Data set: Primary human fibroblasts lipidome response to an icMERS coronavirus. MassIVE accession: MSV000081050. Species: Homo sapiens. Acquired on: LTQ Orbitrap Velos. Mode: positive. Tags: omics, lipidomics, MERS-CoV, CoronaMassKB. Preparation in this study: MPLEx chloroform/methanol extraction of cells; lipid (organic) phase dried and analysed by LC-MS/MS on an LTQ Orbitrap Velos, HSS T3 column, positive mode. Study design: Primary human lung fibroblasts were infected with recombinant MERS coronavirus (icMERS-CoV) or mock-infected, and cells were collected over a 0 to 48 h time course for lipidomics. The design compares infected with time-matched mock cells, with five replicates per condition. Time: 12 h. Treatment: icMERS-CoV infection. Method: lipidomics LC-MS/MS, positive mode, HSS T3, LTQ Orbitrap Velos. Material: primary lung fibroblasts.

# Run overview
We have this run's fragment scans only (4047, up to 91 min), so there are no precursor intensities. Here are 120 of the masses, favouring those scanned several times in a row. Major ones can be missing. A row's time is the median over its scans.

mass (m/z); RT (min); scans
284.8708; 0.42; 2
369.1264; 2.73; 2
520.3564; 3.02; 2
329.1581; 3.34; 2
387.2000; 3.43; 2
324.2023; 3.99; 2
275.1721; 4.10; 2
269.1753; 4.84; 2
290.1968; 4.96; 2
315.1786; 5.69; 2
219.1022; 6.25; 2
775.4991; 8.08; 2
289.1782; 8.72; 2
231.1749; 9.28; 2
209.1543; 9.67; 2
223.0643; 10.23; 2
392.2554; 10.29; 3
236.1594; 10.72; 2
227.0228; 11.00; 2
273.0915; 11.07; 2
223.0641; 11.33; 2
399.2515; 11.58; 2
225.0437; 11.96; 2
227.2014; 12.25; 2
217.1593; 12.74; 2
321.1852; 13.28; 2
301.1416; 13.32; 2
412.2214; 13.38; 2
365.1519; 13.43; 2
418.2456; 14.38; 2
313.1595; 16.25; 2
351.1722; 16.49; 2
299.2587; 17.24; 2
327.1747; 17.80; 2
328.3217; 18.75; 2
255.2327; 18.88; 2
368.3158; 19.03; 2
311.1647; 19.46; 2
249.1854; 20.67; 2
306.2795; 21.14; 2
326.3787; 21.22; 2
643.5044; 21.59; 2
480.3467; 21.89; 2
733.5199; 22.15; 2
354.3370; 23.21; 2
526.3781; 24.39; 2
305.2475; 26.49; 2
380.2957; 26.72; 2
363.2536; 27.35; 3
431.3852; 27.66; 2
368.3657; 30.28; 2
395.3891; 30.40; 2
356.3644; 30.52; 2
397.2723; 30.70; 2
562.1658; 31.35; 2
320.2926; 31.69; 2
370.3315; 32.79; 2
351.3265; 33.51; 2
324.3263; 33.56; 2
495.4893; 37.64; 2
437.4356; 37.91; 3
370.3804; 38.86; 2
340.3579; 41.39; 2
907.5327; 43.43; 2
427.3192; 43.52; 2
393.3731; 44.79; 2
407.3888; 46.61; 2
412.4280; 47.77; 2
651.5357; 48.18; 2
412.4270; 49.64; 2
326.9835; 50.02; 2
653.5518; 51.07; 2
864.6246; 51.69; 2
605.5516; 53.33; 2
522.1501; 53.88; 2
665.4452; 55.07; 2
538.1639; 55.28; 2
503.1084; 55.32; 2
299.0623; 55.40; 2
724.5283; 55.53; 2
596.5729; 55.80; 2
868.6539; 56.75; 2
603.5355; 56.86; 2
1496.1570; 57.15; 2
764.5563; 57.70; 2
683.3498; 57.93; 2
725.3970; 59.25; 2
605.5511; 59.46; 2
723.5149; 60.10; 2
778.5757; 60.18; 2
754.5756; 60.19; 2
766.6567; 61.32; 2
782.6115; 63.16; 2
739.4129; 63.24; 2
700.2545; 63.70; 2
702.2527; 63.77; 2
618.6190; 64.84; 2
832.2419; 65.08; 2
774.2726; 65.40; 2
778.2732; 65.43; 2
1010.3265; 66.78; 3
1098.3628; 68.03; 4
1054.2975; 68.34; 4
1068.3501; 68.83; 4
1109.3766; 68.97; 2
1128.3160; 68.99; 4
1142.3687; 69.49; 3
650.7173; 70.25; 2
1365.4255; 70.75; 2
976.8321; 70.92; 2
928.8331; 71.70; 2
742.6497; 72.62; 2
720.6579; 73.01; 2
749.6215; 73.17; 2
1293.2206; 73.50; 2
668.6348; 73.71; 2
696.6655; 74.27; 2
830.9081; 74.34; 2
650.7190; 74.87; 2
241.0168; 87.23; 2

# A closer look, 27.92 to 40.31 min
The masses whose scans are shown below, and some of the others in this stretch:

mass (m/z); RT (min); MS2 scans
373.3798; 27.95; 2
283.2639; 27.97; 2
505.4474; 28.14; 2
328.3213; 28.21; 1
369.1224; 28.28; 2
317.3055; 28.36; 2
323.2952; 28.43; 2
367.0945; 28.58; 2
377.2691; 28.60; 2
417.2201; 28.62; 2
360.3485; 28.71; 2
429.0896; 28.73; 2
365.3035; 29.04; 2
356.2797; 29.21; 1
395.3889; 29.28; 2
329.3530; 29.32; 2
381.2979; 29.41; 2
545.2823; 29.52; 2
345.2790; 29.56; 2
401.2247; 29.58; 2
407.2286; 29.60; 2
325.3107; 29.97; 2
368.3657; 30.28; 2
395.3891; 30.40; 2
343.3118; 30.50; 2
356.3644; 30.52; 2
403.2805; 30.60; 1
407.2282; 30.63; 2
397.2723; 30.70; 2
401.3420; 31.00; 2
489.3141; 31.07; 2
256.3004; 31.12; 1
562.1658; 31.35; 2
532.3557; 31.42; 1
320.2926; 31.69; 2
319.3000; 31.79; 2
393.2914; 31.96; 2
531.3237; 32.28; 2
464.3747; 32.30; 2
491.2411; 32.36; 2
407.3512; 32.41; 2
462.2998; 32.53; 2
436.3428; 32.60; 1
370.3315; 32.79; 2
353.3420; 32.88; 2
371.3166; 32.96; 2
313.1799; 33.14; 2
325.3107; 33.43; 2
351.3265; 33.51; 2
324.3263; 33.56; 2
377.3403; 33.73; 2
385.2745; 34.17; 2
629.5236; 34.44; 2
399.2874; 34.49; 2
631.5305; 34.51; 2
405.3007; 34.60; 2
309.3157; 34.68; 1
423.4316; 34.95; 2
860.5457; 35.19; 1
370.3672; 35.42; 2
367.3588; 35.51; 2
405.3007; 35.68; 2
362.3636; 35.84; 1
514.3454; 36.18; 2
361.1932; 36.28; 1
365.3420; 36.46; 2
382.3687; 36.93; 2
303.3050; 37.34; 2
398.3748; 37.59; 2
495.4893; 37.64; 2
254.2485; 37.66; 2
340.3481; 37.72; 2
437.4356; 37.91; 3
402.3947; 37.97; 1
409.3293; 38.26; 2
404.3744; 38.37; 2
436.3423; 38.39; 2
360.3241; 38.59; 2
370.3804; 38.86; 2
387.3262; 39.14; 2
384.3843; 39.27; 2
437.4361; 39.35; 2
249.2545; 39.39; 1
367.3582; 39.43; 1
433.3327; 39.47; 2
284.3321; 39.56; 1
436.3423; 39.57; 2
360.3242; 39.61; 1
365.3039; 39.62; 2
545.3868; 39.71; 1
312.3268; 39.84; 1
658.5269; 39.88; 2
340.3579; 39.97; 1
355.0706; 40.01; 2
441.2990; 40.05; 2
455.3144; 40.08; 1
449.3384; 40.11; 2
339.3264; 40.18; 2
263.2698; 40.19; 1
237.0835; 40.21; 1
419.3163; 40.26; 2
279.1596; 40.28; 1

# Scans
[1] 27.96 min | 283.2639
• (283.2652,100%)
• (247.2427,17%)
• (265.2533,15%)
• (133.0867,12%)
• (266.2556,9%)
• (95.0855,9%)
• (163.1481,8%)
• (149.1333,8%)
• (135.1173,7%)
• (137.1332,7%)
Neutral losses: H2O to 265.2533, 2 H2O to 247.2427. By mass alone: 137.1332 C10H17+, 95.0855 C7H11+.

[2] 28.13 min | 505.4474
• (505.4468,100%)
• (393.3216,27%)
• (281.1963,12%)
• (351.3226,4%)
Ranked ion formulas (unconfirmed): C29H61O6+ 0.42.

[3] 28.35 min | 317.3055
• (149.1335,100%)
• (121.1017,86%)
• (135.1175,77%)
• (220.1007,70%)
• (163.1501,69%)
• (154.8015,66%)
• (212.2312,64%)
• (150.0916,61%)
Tentative composition C19H41O3+.

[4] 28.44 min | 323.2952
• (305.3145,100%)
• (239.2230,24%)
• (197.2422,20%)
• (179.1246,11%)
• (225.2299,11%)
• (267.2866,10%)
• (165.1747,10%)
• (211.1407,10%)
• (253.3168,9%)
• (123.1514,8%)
The ion is C21H39O2+. A better scan would help confirm this. Much of the strong signal is not assigned to this ion.

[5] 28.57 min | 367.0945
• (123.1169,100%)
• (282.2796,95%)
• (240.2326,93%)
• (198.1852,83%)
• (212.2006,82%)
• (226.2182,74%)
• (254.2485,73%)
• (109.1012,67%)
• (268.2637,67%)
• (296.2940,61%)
Tentative composition C19H20KO5+.

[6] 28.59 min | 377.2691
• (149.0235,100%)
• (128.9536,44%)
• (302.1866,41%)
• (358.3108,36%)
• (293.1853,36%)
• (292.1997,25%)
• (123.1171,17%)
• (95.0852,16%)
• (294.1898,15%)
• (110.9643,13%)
By mass alone: 123.1171 C9H15+, 95.0852 C7H11+.

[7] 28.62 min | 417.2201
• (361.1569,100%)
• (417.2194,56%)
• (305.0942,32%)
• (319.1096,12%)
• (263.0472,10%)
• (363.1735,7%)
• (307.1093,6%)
Neutral losses: C4H8 to 361.1569. Ranked ion formulas (unconfirmed): C24H34O4P+ 0.53. Top candidate: [M+H]+ of C24H33O4P. Assuming C24H34O4P+: peaks explained: 363.1735 C20H28O4P+, 361.1569 C20H26O4P+, 319.1096 C17H20O4P+, 307.1093 C16H20O4P+, 305.0942 C16H18O4P+, 263.0472 C13H12O4P+.

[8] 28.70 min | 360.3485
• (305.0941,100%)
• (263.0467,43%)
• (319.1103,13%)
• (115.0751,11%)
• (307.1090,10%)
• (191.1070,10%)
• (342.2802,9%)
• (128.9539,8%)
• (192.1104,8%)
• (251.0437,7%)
Tentative composition C21H46NO3+. A better scan would help confirm this. Much of the strong signal is not assigned to this ion.

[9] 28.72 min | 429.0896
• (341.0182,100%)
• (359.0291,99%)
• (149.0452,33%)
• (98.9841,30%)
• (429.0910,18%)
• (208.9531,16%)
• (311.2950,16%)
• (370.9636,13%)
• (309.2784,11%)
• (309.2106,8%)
Likely siloxane background ion.

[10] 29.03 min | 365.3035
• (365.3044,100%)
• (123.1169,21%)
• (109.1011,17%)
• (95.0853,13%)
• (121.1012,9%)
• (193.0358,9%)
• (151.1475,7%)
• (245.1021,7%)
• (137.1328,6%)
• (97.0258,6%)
Tentative composition C21H42NaO3+. Another ion of the same compound would help confirm this.
Assigned peaks:
- 95.0853 C7H11+
- 97.0258 C3H6NaO2+
- 109.1011 C8H13+
- 121.1012 C9H13+
- 123.1169 C9H15+
- 137.1328 C10H17+
- 151.1475 C11H19+
- 365.3044 C21H42NaO3+ precursor

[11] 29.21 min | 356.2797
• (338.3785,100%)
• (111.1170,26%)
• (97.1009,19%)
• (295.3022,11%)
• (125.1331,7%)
By mass alone: 125.1331 C9H17+, 111.1170 C8H15+, 97.1009 C7H13+.

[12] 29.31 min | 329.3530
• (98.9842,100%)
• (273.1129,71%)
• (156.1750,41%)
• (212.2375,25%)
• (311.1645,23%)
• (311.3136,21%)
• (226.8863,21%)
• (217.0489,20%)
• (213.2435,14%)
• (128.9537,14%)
By mass alone: 156.1750 C10H22N+.

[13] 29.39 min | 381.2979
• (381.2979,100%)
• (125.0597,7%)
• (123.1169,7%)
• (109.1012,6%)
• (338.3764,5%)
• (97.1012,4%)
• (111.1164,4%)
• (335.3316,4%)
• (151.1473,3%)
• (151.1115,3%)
Tentative composition C21H42NaO4+.
Assigned peaks:
- 97.1012 C7H13+
- 109.1012 C8H13+
- 111.1164 C8H15+
- 123.1169 C9H15+
- 125.0597 C7H9O2+
- 151.1115 C10H15O+
- 151.1473 C11H19+
- 381.2979 C21H42NaO4+ precursor

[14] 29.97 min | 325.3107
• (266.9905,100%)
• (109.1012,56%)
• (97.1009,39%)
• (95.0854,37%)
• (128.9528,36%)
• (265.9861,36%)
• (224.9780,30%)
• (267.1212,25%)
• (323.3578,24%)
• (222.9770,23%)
The ion is C21H41O2+. A better scan would help confirm this.

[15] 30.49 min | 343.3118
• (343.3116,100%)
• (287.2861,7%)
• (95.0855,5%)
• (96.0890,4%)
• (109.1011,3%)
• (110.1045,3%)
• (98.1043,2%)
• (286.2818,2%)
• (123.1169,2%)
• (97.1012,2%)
Tentative composition C21H41O3+. The selected precursor is its M+2 isotope peak.

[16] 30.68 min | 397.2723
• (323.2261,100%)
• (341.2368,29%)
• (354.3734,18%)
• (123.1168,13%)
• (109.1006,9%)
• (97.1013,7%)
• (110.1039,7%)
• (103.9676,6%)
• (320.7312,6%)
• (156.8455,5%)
By mass alone: 123.1168 C9H15+, 109.1006 C8H13+, 97.1013 C7H13+.

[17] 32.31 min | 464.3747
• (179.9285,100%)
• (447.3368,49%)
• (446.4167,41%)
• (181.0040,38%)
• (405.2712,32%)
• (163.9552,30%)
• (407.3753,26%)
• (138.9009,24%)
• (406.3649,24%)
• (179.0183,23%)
Tentative composition C28H50NO4+. Much of the strong signal is not assigned to this ion.

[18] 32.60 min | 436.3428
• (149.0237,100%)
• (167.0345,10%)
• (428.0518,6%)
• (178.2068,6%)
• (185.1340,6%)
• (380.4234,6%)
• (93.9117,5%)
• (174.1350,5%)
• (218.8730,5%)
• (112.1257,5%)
The ion is C26H46NO4+. Class: Benzene and substituted derivatives.
Possible structures for C26H42O4 [M+NH4]+ (probability):
- Dinonyl phthalate, CCCCCCCCCOC(=O)c1ccccc1C(=O)OCCCCCCCCC 11%
- 2-octadecoxycarbonylbenzoic acid, CCCCCCCCCCCCCCCCCCOC(=O)c1ccccc1C(=O)O 8%
- 2-(16-methylheptadecan-7-yloxycarbonyl)benzoic acid, CCCCCCC(CCCCCCCCC(C)C)OC(=O)c1ccccc1C(=O)O 5%
- Octyl decyl phthalate, CCCCCCCCCCOC(=O)c1ccccc1C(=O)OCCCCCCCC 4%
- 2-(11-methylheptadecoxycarbonyl)benzoic acid, CCCCCCC(C)CCCCCCCCCCOC(=O)c1ccccc1C(=O)O 4%
- not listed 68%
Assigned peaks:
- 149.0237 C8H5O3+
- 167.0345 C8H7O4+

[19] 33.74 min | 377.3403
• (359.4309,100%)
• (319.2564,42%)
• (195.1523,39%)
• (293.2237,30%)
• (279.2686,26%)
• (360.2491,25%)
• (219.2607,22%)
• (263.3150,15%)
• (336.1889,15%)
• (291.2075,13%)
Not annotated.

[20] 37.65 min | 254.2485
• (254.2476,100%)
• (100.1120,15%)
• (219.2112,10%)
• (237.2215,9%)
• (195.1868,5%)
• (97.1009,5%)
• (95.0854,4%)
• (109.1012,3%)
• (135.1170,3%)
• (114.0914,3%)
The ion is C16H32NO+.
Assigned peaks:
- 95.0854 C7H11+
- 97.1009 C7H13+
- 100.1120 C6H14N+
- 109.1012 C8H13+
- 114.0914 C6H12NO+
- 135.1170 C10H15+
- 219.2112 C16H27+
- 237.2215 C16H29O+
- 254.2476 C16H32NO+ precursor

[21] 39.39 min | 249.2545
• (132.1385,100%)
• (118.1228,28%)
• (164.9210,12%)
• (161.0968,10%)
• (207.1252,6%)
By mass alone: 132.1385 C7H18NO+, 118.1228 C6H16NO+.

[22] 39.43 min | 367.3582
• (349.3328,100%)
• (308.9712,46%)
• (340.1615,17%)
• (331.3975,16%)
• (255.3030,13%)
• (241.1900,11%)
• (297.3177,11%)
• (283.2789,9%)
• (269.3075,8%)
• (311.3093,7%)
Tentative composition C24H47O2+. A better scan would help confirm this. Much of the strong signal is not assigned to this ion.

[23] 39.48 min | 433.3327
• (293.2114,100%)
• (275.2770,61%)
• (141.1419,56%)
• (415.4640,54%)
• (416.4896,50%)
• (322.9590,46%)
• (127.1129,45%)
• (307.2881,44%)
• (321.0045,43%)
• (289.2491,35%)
Tentative composition C27H45O4+. Much of the strong signal is not assigned to this ion.

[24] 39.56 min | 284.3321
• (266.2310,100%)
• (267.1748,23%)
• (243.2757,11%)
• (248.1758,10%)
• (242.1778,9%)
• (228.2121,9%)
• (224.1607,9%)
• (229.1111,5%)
Tentative composition C19H42N+. Much of the strong signal is not assigned to this ion.

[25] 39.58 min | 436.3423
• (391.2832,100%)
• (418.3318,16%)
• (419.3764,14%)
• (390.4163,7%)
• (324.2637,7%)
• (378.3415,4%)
Tentative composition C26H46NO4+.
Assigned peaks:
- 391.2832 C24H39O4+
- 418.3318 C26H44NO3+

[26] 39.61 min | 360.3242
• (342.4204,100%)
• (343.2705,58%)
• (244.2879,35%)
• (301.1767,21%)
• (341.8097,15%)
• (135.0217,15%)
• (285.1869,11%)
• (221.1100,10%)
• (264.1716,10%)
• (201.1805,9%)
The ion is C22H43NNaO+. Another ion of the same compound would help confirm this. Much of the strong signal is not assigned to this ion.

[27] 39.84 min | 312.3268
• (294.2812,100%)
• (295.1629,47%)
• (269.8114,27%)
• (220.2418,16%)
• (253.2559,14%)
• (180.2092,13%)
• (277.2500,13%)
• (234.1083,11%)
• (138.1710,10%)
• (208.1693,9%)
The ion is C20H42NO+. A better scan would help confirm this. Much of the strong signal is not assigned to this ion.

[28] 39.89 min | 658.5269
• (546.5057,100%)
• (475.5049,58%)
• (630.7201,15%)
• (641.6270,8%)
Likely inorganic or metal-containing ion.

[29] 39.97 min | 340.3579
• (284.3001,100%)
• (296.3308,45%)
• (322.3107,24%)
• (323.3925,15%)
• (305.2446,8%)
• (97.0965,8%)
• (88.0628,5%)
Tentative composition C22H46NO+. Much of the strong signal is not assigned to this ion.

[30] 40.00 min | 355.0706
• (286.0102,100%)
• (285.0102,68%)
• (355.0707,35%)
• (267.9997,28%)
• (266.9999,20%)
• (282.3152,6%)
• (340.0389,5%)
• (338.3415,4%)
Likely siloxane background ion. A better scan would help confirm this.

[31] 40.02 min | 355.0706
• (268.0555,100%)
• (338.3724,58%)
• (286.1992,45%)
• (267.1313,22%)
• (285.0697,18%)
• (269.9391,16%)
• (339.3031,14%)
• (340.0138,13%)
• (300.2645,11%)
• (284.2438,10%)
Likely siloxane background ion. A better scan would help confirm this.

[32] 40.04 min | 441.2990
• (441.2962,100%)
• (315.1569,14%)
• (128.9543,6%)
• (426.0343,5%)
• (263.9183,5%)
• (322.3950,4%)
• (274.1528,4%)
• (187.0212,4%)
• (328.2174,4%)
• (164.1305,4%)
The ion is C26H42NaO4+. Another ion of the same compound would help confirm this.

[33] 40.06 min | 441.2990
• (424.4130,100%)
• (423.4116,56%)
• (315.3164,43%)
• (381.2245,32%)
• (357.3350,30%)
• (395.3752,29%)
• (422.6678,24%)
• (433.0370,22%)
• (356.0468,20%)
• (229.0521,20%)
Tentative composition C26H42NaO4+. Another ion of the same compound would help confirm this. Much of the strong signal is not assigned to this ion.

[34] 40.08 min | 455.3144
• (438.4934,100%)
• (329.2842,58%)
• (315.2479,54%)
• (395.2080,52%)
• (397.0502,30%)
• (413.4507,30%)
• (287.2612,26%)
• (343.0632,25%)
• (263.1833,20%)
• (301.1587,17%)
Tentative composition C27H44NaO4+. A better scan would help confirm this. Much of the strong signal is not assigned to this ion.

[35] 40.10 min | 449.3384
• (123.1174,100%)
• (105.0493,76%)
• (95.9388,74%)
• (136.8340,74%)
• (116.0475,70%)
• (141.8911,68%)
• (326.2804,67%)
Tentative composition C26H45N2O4+. A better scan would help confirm this.

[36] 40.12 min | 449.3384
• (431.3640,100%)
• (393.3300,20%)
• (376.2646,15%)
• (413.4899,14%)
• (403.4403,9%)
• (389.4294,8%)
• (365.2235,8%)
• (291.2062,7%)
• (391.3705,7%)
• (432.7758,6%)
Tentative composition C26H45N2O4+. A better scan would help confirm this. Much of the strong signal is not assigned to this ion.

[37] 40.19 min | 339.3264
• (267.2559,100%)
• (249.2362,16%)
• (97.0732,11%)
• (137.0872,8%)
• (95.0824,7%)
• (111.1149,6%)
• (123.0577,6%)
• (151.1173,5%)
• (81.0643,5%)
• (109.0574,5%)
Tentative composition C22H43O2+. Much of the strong signal is not assigned to this ion.

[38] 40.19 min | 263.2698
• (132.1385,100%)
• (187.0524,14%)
Tentative composition C14H35N2O2+.
Assigned peaks:
- 132.1385 C7H18NO+

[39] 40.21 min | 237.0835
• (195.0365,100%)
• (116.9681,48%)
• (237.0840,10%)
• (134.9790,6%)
Likely inorganic or metal-containing ion.

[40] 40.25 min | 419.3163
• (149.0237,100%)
C26H43O4+; most likely C26H42O4 as [M+H]+. No structure assigned.
Assigned peaks:
- 149.0237 C8H5O3+

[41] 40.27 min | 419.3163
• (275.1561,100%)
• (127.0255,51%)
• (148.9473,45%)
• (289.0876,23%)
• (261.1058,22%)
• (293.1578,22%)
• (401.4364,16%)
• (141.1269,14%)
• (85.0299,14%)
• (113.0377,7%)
The ion is C26H43O4+. A better scan would help confirm this. Much of the strong signal is not assigned to this ion.

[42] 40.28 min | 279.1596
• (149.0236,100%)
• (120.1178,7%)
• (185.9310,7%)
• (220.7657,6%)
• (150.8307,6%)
C16H23O4+; most likely C16H22O4 as [M+H]+. No structure assigned. Class: Benzene and substituted derivatives.
Assigned peaks:
- 149.0236 C8H5O3+

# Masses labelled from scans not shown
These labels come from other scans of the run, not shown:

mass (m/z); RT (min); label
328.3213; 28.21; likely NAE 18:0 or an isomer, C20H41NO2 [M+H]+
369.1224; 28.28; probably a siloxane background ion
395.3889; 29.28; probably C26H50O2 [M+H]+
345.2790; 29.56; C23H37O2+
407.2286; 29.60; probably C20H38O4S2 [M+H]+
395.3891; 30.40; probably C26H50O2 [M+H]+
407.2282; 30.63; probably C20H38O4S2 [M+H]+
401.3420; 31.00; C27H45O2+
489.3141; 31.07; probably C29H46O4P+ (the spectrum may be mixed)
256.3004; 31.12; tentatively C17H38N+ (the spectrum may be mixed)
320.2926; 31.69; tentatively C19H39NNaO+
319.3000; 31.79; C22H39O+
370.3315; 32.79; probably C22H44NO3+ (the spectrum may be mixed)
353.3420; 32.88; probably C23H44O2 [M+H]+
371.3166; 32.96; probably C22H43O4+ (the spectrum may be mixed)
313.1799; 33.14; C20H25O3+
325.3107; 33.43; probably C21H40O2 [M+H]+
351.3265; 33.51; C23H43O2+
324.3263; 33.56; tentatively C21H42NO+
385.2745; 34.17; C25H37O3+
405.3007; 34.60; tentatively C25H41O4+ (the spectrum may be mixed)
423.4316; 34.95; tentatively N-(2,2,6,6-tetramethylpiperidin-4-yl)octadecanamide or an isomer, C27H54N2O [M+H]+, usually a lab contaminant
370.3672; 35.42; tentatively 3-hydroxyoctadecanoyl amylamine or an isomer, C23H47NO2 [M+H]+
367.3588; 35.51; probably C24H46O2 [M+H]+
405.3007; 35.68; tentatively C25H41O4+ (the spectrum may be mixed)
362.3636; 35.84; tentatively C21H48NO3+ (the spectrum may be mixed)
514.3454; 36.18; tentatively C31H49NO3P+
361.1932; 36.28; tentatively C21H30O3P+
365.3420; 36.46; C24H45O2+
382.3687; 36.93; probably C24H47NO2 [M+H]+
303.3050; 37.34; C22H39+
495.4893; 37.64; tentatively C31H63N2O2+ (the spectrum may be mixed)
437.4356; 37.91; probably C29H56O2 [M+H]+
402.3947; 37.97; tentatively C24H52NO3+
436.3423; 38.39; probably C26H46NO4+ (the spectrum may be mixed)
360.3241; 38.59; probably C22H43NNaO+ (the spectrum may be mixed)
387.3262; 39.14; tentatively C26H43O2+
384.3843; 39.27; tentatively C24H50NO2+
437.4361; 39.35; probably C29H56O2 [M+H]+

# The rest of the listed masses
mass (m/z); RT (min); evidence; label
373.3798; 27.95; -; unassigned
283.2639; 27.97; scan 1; unassigned
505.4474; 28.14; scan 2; unassigned
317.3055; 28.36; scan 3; tentatively C19H41O3+
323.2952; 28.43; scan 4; probably C21H39O2+ (the spectrum may be mixed)
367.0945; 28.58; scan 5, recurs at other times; tentatively C19H20KO5+ (perhaps background, or a peak's tail)
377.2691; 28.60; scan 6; unassigned
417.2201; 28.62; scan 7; unassigned
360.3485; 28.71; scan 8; tentatively C21H46NO3+ (the spectrum may be mixed)
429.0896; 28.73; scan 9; probably a siloxane background ion
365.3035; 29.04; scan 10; tentatively C21H42NaO3+
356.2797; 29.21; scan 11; unassigned
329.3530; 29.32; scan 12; unassigned
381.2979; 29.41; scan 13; tentatively C21H42NaO4+
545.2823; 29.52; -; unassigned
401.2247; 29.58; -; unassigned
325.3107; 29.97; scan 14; probably C21H41O2+
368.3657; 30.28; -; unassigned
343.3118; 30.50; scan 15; perhaps an isotope peak of C21H41O3+
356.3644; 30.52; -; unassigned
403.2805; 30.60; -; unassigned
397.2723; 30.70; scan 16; unassigned
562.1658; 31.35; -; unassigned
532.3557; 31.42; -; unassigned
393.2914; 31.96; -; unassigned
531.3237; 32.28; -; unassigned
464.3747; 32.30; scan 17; tentatively C28H50NO4+ (the spectrum may be mixed)
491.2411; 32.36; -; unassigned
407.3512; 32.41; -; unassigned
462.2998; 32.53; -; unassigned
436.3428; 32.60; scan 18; C26H46NO4+
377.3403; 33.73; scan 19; unassigned
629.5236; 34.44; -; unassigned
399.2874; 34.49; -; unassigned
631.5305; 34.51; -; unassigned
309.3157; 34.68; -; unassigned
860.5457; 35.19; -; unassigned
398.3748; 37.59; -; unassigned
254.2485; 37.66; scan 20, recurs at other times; C16H32NO+ (perhaps background, or a peak's tail)
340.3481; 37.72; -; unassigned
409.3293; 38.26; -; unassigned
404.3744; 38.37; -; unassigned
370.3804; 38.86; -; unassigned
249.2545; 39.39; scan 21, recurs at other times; unassigned (perhaps background, or a peak's tail)
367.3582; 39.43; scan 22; tentatively C24H47O2+ (the spectrum may be mixed)
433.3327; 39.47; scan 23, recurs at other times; tentatively C27H45O4+ (the spectrum may be mixed) (perhaps background, or a peak's tail)
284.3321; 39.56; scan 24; tentatively C19H42N+ (the spectrum may be mixed)
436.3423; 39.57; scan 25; tentatively C26H46NO4+
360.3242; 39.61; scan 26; probably C22H43NNaO+ (the spectrum may be mixed)
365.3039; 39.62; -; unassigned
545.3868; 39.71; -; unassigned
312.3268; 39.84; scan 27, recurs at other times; probably C20H42NO+ (the spectrum may be mixed) (perhaps background, or a peak's tail)
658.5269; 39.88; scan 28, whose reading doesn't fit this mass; unassigned
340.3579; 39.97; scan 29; tentatively C22H46NO+ (the spectrum may be mixed)
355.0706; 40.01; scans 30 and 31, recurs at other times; probably a siloxane background ion (perhaps background, or a peak's tail)
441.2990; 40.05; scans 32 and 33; probably C26H42NaO4+
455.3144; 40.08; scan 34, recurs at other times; tentatively C27H44NaO4+ (the spectrum may be mixed) (perhaps background, or a peak's tail)
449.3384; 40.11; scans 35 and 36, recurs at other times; tentatively C26H45N2O4+ (perhaps background, or a peak's tail)
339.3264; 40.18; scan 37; tentatively C22H43O2+ (the spectrum may be mixed)
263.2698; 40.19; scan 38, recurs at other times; tentatively C14H35N2O2+ (perhaps background, or a peak's tail)
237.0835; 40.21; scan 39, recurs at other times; probably an inorganic or metal-containing ion (perhaps background, or a peak's tail)
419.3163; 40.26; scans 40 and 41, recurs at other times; probably C26H42O4 [M+H]+ (perhaps background, or a peak's tail)
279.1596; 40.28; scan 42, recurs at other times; probably C16H22O4 [M+H]+ (perhaps background, or a peak's tail)